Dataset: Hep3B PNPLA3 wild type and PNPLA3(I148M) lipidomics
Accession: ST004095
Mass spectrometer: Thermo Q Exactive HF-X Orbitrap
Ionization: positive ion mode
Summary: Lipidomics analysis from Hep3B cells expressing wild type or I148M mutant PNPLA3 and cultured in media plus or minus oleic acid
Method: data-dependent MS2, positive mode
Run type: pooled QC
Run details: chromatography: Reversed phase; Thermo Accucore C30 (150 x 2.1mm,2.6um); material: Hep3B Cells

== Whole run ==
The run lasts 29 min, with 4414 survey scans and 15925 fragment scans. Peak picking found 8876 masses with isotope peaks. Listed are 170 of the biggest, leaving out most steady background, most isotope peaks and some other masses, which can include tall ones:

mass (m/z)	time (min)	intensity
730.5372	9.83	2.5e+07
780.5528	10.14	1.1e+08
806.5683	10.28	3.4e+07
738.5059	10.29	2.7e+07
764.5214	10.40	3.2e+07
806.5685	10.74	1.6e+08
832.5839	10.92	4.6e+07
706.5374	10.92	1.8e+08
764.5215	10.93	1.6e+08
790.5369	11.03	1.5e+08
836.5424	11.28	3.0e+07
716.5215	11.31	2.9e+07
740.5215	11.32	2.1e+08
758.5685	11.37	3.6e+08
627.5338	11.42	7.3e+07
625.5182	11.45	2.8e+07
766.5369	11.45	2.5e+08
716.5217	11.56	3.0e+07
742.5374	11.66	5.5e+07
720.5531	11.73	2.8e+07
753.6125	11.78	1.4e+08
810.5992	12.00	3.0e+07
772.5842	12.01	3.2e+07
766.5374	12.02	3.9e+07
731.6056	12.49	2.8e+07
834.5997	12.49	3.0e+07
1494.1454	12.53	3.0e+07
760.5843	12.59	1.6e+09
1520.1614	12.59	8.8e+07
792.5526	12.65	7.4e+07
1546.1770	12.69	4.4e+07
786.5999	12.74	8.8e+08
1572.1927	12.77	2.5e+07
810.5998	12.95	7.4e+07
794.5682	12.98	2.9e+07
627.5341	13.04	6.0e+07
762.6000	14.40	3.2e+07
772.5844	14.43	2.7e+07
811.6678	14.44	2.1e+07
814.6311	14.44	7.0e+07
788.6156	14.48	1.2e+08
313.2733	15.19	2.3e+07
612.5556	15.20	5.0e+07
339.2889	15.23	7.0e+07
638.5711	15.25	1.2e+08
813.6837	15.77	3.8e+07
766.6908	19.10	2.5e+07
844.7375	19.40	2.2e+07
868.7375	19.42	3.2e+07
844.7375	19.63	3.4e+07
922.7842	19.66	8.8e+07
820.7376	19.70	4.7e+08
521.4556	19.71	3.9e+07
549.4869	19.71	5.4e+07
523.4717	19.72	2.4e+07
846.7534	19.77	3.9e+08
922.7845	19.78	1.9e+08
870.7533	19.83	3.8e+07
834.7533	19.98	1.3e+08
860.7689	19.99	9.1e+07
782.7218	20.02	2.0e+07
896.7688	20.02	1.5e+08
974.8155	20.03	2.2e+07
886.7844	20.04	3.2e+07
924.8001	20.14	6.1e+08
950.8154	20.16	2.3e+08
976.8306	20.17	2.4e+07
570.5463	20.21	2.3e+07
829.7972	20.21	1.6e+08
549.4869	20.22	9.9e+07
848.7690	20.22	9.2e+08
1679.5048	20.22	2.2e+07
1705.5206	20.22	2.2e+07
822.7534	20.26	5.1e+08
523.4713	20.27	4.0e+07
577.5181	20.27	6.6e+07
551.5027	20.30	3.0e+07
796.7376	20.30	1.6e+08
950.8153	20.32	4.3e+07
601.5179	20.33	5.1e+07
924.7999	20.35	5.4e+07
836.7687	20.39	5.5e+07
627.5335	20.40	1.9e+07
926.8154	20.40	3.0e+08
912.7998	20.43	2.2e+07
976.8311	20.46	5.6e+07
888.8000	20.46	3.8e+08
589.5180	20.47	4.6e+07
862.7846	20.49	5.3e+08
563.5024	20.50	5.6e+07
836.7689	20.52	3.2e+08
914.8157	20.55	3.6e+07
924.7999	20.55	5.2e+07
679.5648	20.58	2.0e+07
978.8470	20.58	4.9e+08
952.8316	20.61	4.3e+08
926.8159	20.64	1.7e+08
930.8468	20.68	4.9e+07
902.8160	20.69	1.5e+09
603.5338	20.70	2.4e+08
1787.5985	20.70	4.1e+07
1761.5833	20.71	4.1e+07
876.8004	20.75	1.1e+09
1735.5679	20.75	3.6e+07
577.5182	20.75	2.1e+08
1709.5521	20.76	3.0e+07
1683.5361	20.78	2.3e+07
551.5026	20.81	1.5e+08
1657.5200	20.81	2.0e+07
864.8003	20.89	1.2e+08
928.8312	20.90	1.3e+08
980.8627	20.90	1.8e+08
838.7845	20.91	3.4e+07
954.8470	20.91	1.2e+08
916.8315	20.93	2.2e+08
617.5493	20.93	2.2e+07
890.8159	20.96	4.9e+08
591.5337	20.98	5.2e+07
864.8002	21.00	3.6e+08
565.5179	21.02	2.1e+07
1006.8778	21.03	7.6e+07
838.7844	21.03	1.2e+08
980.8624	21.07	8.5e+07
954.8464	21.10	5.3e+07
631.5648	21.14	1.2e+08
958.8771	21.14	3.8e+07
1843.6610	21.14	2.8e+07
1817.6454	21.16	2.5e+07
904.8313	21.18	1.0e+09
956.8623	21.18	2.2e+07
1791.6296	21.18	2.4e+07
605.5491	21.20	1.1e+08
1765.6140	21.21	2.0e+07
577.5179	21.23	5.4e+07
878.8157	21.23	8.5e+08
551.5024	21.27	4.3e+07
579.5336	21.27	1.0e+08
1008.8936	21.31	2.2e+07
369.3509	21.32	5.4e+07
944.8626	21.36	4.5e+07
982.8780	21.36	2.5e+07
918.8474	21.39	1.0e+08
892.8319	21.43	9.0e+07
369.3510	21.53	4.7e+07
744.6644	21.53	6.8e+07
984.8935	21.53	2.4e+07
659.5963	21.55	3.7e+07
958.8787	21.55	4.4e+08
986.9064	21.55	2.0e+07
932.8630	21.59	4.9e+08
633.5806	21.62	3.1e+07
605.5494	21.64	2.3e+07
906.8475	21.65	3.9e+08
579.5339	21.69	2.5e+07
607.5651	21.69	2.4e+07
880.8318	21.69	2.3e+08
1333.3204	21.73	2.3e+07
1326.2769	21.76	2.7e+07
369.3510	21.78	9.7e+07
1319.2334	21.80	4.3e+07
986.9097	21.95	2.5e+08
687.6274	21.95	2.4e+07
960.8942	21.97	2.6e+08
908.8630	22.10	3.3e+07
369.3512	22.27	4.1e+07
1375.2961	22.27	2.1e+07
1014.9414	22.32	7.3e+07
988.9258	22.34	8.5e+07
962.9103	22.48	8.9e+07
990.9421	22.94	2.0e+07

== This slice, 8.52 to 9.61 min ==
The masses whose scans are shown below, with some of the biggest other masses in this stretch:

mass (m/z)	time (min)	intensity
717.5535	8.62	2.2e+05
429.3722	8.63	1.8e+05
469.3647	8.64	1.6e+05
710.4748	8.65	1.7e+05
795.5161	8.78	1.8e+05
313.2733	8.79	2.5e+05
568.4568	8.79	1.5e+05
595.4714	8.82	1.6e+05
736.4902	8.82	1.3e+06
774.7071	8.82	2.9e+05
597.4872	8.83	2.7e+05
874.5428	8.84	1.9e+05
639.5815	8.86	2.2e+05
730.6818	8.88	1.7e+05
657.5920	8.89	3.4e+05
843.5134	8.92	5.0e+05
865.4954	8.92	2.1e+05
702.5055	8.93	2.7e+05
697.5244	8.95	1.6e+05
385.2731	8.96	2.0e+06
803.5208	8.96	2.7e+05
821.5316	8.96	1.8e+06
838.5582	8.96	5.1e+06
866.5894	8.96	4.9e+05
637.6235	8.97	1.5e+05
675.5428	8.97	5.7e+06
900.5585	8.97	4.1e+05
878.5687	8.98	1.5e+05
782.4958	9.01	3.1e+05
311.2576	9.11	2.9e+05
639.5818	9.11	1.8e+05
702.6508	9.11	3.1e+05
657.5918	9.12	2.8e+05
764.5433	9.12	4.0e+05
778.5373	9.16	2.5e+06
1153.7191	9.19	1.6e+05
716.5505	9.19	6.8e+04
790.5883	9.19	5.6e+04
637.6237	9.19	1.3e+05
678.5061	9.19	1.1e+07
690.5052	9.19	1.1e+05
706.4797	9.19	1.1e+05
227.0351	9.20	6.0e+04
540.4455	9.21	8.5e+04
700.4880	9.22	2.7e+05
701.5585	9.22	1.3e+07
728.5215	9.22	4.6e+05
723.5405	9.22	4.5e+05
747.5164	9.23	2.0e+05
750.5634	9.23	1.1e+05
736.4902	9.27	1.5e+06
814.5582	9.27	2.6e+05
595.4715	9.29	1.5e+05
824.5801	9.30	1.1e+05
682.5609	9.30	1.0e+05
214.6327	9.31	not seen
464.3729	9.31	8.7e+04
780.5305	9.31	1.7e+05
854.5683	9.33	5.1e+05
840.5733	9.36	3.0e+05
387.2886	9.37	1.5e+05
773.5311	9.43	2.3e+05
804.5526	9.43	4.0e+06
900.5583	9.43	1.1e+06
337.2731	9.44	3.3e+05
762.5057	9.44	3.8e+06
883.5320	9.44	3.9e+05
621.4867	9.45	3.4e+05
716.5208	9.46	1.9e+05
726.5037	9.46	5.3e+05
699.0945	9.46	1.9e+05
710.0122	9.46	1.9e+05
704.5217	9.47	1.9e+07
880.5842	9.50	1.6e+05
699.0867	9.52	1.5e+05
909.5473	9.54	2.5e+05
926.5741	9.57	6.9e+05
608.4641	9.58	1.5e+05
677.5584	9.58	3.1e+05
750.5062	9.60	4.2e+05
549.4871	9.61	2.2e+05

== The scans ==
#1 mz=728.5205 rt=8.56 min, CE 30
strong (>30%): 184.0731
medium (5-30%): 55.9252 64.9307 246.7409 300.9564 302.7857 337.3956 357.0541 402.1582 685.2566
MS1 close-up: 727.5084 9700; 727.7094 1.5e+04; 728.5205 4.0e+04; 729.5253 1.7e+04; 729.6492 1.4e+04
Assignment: Level 3: PC 32:3 | C40H74NO8P | [M+H]+. Only the total of carbons and double bonds is known.
Peak assignments: 184.0731 C5H15NO4P+

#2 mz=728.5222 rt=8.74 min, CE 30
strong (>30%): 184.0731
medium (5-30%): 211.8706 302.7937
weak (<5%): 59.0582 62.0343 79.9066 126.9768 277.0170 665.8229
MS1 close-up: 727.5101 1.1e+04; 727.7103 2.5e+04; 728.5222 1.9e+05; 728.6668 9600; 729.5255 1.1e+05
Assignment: Lipid: PC 32:3 (C40H74NO8P, [M+H]+).
Peak assignments: 184.0731 C5H15NO4P+

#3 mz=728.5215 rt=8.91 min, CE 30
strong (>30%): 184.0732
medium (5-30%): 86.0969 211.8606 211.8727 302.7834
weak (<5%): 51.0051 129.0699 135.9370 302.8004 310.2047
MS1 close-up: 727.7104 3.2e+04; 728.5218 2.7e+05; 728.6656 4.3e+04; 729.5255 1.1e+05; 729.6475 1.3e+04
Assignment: phosphatidylcholine; PC 32:3; C40H74NO8P; [M+H]+. Sum composition; the individual chains are not resolved.
Peak assignments: 86.0969 C5H12N+; 184.0732 C5H15NO4P+

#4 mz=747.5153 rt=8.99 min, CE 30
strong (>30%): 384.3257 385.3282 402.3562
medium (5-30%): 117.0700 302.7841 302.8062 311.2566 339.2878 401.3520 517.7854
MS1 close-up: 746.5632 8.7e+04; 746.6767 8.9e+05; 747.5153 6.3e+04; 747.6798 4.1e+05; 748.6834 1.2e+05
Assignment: Formula: undetermined. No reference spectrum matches. The spectrum may be mixed.

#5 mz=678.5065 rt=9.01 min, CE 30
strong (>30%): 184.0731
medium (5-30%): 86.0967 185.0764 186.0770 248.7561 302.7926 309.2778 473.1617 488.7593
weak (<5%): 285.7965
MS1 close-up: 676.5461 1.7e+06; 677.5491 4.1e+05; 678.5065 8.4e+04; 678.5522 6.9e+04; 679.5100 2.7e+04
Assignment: Fragments are those of a phosphatidylcholine. Mass fits PC 28:0, C36H72NO8P, as [M+H]+. Only the total of carbons and double bonds is known.
Peak assignments: 86.0967 C5H12N+; 184.0731 C5H15NO4P+

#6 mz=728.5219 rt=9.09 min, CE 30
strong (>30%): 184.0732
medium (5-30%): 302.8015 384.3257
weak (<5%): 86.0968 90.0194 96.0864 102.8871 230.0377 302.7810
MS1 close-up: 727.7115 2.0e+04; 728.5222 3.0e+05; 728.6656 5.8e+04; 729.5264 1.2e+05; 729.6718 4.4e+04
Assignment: PC 32:3, C40H74NO8P, [M+H]+; phosphatidylcholine by its class-specific fragments. Sum composition; the individual chains are not resolved.
Peak assignments: 184.0732 C5H15NO4P+

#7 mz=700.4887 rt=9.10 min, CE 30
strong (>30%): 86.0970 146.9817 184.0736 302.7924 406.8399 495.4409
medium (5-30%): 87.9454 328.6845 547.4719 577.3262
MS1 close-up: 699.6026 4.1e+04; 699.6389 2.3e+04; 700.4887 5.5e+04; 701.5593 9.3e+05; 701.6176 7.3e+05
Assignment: Appears at about the same time as scan 5, and together they fit one molecule, C36H72NO8P, as [M+H]+ there and [M+Na]+ here. The ion is then C36H72NNaO8P+.

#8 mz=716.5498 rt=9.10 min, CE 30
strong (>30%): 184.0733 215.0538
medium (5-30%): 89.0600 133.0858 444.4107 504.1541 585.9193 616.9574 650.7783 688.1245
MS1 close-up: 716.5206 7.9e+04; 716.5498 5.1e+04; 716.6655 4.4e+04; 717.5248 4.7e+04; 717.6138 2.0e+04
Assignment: Formula: undetermined. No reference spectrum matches. The spectrum may be mixed.

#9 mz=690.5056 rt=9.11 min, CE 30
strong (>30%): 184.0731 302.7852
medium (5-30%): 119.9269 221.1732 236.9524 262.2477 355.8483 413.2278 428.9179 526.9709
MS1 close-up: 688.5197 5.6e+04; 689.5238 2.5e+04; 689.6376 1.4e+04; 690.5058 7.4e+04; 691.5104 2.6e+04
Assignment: Fragments are those of a phosphatidylcholine. Mass fits PC 29:1, C37H72NO8P, as [M+H]+.
Peak assignments: 184.0731 C5H15NO4P+

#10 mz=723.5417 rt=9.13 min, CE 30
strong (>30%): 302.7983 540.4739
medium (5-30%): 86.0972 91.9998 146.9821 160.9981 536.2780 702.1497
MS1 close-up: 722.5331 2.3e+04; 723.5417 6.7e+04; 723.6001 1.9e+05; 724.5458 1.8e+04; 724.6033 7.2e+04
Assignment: Best ion formula, uncertain: C39H77N2NaO6P+. A better scan would help confirm this. The spectrum may be mixed.

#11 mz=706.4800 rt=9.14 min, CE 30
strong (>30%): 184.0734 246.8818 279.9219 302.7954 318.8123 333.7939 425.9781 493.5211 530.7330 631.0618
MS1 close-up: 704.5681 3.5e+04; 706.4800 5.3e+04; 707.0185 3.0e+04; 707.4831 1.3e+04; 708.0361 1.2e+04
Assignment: Lipid: PC O-32:7 (C40H68NO7P, [M+H]+). Only the total of carbons and double bonds is known.
Peak assignments: 184.0734 C5H15NO4P+

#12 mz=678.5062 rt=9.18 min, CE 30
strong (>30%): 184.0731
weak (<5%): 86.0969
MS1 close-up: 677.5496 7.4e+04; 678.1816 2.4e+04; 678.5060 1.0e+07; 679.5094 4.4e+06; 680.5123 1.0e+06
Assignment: Likely formula C36H72NO8P ([M+H]+, ion C36H73NO8P+). (p = 1.00).
Peak assignments: 184.0731 C5H15NO4P+

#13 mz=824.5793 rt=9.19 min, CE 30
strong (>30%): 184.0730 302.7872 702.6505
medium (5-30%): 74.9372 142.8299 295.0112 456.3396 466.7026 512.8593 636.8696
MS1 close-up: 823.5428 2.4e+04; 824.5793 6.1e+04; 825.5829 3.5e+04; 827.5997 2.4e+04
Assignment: A weak lead: PC 38:5;O, C46H82NO9P, [M+H]+. Much of the strong signal is not assigned to this ion.

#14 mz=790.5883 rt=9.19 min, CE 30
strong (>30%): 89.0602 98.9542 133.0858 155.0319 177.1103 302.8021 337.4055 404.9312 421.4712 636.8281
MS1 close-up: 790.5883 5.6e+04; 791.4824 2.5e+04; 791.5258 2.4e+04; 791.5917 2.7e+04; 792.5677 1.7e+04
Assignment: Best ion formula, uncertain: C39H84NO14+. The call may need more than this one scan. Much of the strong signal is not assigned to this ion.

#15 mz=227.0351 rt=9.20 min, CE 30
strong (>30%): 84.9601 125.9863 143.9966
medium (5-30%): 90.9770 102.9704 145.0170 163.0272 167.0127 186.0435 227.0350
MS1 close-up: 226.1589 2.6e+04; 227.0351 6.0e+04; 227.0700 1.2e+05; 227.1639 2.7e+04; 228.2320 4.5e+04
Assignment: Likely inorganic or metal-containing ion. (p = 0.80) The spectrum may be mixed.

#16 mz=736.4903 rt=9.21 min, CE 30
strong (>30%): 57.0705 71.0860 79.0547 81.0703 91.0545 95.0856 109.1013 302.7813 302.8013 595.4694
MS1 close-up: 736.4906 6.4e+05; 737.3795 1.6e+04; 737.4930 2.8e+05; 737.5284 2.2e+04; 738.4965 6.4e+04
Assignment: Likely formula C41H67O8P ([M+NH4]+, ion C41H71NO8P+). (p = 0.74).
Peak assignments: 57.0705 C4H9+; 71.0860 C5H11+; 79.0547 C6H7+; 81.0703 C6H9+; 91.0545 C7H7+; 95.0856 C7H11+; 109.1013 C8H13+

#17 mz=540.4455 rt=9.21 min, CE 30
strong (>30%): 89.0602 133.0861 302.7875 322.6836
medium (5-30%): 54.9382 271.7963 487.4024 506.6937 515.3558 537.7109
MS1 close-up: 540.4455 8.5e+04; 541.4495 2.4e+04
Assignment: Formula: undetermined. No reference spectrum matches.

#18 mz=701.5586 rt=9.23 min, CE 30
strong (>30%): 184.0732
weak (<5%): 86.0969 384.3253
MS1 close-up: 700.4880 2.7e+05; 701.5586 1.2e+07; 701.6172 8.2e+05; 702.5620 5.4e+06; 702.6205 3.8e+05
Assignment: Level 3: SM 34:2;O2 | C39H77N2O6P | [M+H]+.
Peak assignments: 184.0732 C5H15NO4P+

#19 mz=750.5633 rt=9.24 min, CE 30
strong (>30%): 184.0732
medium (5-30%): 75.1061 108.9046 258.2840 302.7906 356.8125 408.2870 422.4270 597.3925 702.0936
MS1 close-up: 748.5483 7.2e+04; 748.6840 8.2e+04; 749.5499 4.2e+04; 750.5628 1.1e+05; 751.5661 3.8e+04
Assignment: Candidate ion formulas, none certain: C40H81NO9P+ 0.29. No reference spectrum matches.

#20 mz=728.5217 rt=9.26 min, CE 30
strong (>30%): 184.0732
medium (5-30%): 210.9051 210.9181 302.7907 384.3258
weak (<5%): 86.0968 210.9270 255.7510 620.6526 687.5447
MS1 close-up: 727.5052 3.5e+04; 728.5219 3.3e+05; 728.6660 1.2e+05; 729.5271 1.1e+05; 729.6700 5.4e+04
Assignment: phosphatidylcholine; PC 32:3; C40H74NO8P; [M+H]+. Sum composition; the individual chains are not resolved.
Peak assignments: 184.0732 C5H15NO4P+; 384.3258 C26H42NO+

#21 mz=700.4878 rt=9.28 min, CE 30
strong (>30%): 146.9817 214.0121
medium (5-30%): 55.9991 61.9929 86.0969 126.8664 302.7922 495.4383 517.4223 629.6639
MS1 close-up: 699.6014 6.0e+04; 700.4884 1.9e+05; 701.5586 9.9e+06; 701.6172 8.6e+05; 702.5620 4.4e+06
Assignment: This mass peaks at the same time as that of scan 5, and together they fit one molecule, C36H72NO8P, as [M+H]+ there and [M+Na]+ here. Probably PC 28:0, C36H72NO8P, as [M+Na]+. (p = 0.74).
Peak assignments: 86.0969 C5H12N+; 146.9817 C2H5NaO4P+; 495.4383 C29H60NaO4+

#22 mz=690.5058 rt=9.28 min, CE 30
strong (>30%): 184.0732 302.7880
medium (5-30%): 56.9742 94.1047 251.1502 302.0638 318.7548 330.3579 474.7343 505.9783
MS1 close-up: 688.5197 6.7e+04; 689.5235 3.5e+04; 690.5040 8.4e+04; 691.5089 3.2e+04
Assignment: Lipid: PC 29:1 (C37H72NO8P, [M+H]+).
Peak assignments: 184.0732 C5H15NO4P+

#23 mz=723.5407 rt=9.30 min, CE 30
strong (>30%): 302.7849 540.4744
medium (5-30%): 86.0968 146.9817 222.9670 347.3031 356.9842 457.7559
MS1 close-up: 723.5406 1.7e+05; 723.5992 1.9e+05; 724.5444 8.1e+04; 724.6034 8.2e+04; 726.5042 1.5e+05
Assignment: Elutes with scan 18, and together they fit one molecule, C39H77N2O6P, as [M+H]+ there and [M+Na]+ here. So this ion is probably C39H77N2NaO6P+.

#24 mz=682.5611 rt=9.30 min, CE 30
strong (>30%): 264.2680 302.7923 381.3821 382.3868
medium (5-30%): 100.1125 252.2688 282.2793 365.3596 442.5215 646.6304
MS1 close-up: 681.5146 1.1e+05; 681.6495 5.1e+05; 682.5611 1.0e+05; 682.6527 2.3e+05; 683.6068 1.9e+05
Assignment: Best ion formula, uncertain: C40H76NO7+. The spectrum may be mixed.

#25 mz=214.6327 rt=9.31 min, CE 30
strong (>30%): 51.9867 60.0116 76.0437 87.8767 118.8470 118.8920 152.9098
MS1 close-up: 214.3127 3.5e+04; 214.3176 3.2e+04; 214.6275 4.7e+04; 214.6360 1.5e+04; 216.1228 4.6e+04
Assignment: Likely inorganic or metal-containing ion. (p = 0.65)

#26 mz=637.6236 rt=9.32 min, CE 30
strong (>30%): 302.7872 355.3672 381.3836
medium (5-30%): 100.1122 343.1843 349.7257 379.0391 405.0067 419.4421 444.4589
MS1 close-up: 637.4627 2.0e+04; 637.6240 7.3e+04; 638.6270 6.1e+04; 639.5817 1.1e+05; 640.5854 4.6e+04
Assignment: Best ion formula, uncertain: C40H81N2O3+. The call may need more than this one scan. Much of the strong signal is not assigned to this ion.

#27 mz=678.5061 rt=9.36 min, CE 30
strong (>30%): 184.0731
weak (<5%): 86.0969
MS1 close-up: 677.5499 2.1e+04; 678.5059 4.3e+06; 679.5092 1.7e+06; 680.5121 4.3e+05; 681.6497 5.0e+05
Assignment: Likely formula C36H72NO8P ([M+H]+, ion C36H73NO8P+). (p = 1.00).
Peak assignments: 184.0731 C5H15NO4P+

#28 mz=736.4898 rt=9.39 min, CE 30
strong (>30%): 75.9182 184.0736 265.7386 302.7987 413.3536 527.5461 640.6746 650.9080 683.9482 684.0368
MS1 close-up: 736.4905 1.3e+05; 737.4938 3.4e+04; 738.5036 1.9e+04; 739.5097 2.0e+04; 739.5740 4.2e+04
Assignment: Best ion formula, uncertain: C41H71NO8P+. A better scan would help confirm this. Much of the strong signal is not assigned to this ion.

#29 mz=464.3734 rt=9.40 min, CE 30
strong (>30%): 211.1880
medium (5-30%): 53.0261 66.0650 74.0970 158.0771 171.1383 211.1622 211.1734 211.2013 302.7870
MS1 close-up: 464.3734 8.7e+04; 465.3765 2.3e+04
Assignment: Formula: undetermined. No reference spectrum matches.

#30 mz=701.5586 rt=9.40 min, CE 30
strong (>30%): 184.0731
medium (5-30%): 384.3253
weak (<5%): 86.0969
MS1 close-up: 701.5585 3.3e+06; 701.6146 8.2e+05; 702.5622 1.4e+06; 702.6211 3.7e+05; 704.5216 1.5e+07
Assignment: Fragments are those of a sphingomyelin. Mass fits SM 34:2;O2, C39H77N2O6P, as [M+H]+. Sum composition; the individual chains are not resolved.
Peak assignments: 184.0731 C5H15NO4P+

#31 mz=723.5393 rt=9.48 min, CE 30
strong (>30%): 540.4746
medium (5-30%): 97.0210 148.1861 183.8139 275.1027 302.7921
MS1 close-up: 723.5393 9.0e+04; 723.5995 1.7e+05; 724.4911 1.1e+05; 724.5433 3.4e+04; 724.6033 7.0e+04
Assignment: This mass peaks at the same time as that of scan 18, and together they fit one molecule, C39H77N2O6P, as [M+H]+ there and [M+Na]+ here. The ion is then C39H77N2NaO6P+.

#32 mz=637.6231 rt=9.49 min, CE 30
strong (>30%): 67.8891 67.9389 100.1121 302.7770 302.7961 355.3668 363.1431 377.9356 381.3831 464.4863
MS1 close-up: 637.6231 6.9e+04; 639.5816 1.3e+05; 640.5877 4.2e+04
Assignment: Best ion formula, uncertain: C40H81N2O3+. The call may need more than this one scan. Much of the strong signal is not assigned to this ion.

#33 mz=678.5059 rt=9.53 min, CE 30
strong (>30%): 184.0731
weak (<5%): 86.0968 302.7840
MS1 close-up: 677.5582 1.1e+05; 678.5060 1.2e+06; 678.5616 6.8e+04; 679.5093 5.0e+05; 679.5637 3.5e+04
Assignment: Likely formula C36H72NO8P ([M+H]+, ion C36H73NO8P+). (p = 1.00).
Peak assignments: 184.0731 C5H15NO4P+

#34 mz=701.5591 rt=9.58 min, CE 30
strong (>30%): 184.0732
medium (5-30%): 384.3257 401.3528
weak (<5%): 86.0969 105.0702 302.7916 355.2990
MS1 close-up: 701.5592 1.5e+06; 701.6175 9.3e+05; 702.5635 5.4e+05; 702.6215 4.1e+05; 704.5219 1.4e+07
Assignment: Fragments are those of a sphingomyelin. Mass fits SM 34:2;O2, C39H77N2O6P, as [M+H]+. Sum composition; the individual chains are not resolved.
Peak assignments: 86.0969 C5H12N+; 184.0732 C5H15NO4P+

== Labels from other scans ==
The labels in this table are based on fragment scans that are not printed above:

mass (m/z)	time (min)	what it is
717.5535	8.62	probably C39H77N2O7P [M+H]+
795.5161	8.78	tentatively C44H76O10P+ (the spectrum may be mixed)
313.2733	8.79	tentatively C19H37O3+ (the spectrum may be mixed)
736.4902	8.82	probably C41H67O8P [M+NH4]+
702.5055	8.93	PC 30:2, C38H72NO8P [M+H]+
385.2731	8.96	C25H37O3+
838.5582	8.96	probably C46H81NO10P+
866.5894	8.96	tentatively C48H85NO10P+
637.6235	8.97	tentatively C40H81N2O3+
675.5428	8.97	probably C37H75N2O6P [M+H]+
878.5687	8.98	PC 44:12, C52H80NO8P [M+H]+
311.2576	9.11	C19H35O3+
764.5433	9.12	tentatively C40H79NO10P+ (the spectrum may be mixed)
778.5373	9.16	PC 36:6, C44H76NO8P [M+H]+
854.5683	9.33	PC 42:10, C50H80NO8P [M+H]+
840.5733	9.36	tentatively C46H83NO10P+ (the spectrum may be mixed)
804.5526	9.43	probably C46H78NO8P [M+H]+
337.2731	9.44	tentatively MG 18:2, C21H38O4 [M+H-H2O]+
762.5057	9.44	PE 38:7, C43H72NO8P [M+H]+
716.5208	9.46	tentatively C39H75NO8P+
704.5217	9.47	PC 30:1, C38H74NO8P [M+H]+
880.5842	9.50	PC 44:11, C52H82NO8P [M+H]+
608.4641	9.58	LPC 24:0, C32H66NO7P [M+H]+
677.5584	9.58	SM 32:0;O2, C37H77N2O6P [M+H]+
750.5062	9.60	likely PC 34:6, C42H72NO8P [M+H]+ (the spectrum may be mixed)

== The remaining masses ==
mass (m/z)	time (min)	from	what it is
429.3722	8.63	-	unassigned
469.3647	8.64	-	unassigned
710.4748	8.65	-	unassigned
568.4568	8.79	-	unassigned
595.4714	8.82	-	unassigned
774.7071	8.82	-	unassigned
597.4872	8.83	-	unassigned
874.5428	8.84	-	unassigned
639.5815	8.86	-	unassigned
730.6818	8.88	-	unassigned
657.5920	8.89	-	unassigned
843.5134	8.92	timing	probably [M+Na]+ of the molecule that gives 838.5582 (C46H77O10P)
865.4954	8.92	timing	probably [M+2Na-H]+ of the molecule that gives 838.5582 (C46H77O10P)
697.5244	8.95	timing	probably [M+Na]+ of the molecule that gives 675.5428 (C37H75N2O6P)
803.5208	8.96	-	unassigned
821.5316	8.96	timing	probably [M+H]+ of the molecule that gives 838.5582 (C46H77O10P)
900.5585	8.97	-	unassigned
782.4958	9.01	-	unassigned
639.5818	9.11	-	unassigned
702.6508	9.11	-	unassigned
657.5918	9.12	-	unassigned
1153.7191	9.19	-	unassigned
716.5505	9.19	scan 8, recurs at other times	unassigned (perhaps background, or a peak's tail)
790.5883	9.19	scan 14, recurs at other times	tentatively C39H84NO14+ (the spectrum may be mixed) (perhaps background, or a peak's tail)
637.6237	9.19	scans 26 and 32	tentatively C40H81N2O3+ (the spectrum may be mixed)
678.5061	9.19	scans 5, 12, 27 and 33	PC 28:0, C36H72NO8P [M+H]+
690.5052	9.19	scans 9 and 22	PC 29:1, C37H72NO8P [M+H]+
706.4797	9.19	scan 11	PC O-32:7, C40H68NO7P [M+H]+
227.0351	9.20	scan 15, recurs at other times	probably an inorganic or metal-containing ion (perhaps background, or a peak's tail)
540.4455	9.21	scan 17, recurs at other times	unassigned (perhaps background, or a peak's tail)
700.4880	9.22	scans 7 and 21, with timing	probably [M+Na]+ of the molecule that gives 678.5061 (PC 28:0)
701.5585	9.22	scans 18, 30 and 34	SM 34:2;O2, C39H77N2O6P [M+H]+
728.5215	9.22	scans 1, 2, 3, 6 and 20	PC 32:3, C40H74NO8P [M+H]+
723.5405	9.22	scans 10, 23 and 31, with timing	probably [M+Na]+ of the molecule that gives 701.5585 (SM 34:2;O2)
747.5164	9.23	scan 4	unassigned
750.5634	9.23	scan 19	unassigned
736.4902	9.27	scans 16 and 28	probably C41H67O8P [M+NH4]+
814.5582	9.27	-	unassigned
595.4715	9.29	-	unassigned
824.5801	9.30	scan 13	tentatively PC 38:5;O, C46H82NO9P [M+H]+ (the spectrum may be mixed)
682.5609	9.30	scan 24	tentatively C40H76NO7+ (the spectrum may be mixed)
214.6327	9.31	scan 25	probably an inorganic or metal-containing ion (not in the survey scan, so doubtful)
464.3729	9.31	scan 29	unassigned
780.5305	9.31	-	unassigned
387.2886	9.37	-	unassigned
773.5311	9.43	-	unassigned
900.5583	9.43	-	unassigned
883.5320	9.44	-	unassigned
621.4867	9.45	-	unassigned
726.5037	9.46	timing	probably [M+Na]+ of the molecule that gives 704.5217 (PC 30:1)
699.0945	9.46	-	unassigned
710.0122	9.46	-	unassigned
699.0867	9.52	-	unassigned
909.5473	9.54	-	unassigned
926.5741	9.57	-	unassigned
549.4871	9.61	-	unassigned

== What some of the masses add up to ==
- At 8.96 min, 4 masses probably come from one molecule, C46H77O10P: 838.5582 [M+NH4]+, 821.5316 [M+H]+, 843.5134 [M+Na]+ and 865.4954 [M+2Na-H]+.
- At 8.97 min, 2 masses probably come from one molecule, C37H75N2O6P: 675.5428 [M+H]+ and 697.5244 [M+Na]+.
- At 9.19 min, 2 masses probably come from one molecule, PC 28:0 (C36H72NO8P): 678.5061 [M+H]+ and 700.4880 [M+Na]+.
- At 9.22 min, 2 masses probably come from one molecule, SM 34:2;O2 (C39H77N2O6P): 701.5585 [M+H]+ and 723.5405 [M+Na]+.
- At 9.47 min, 2 masses probably come from one molecule, PC 30:1 (C38H74NO8P): 704.5217 [M+H]+ and 726.5037 [M+Na]+.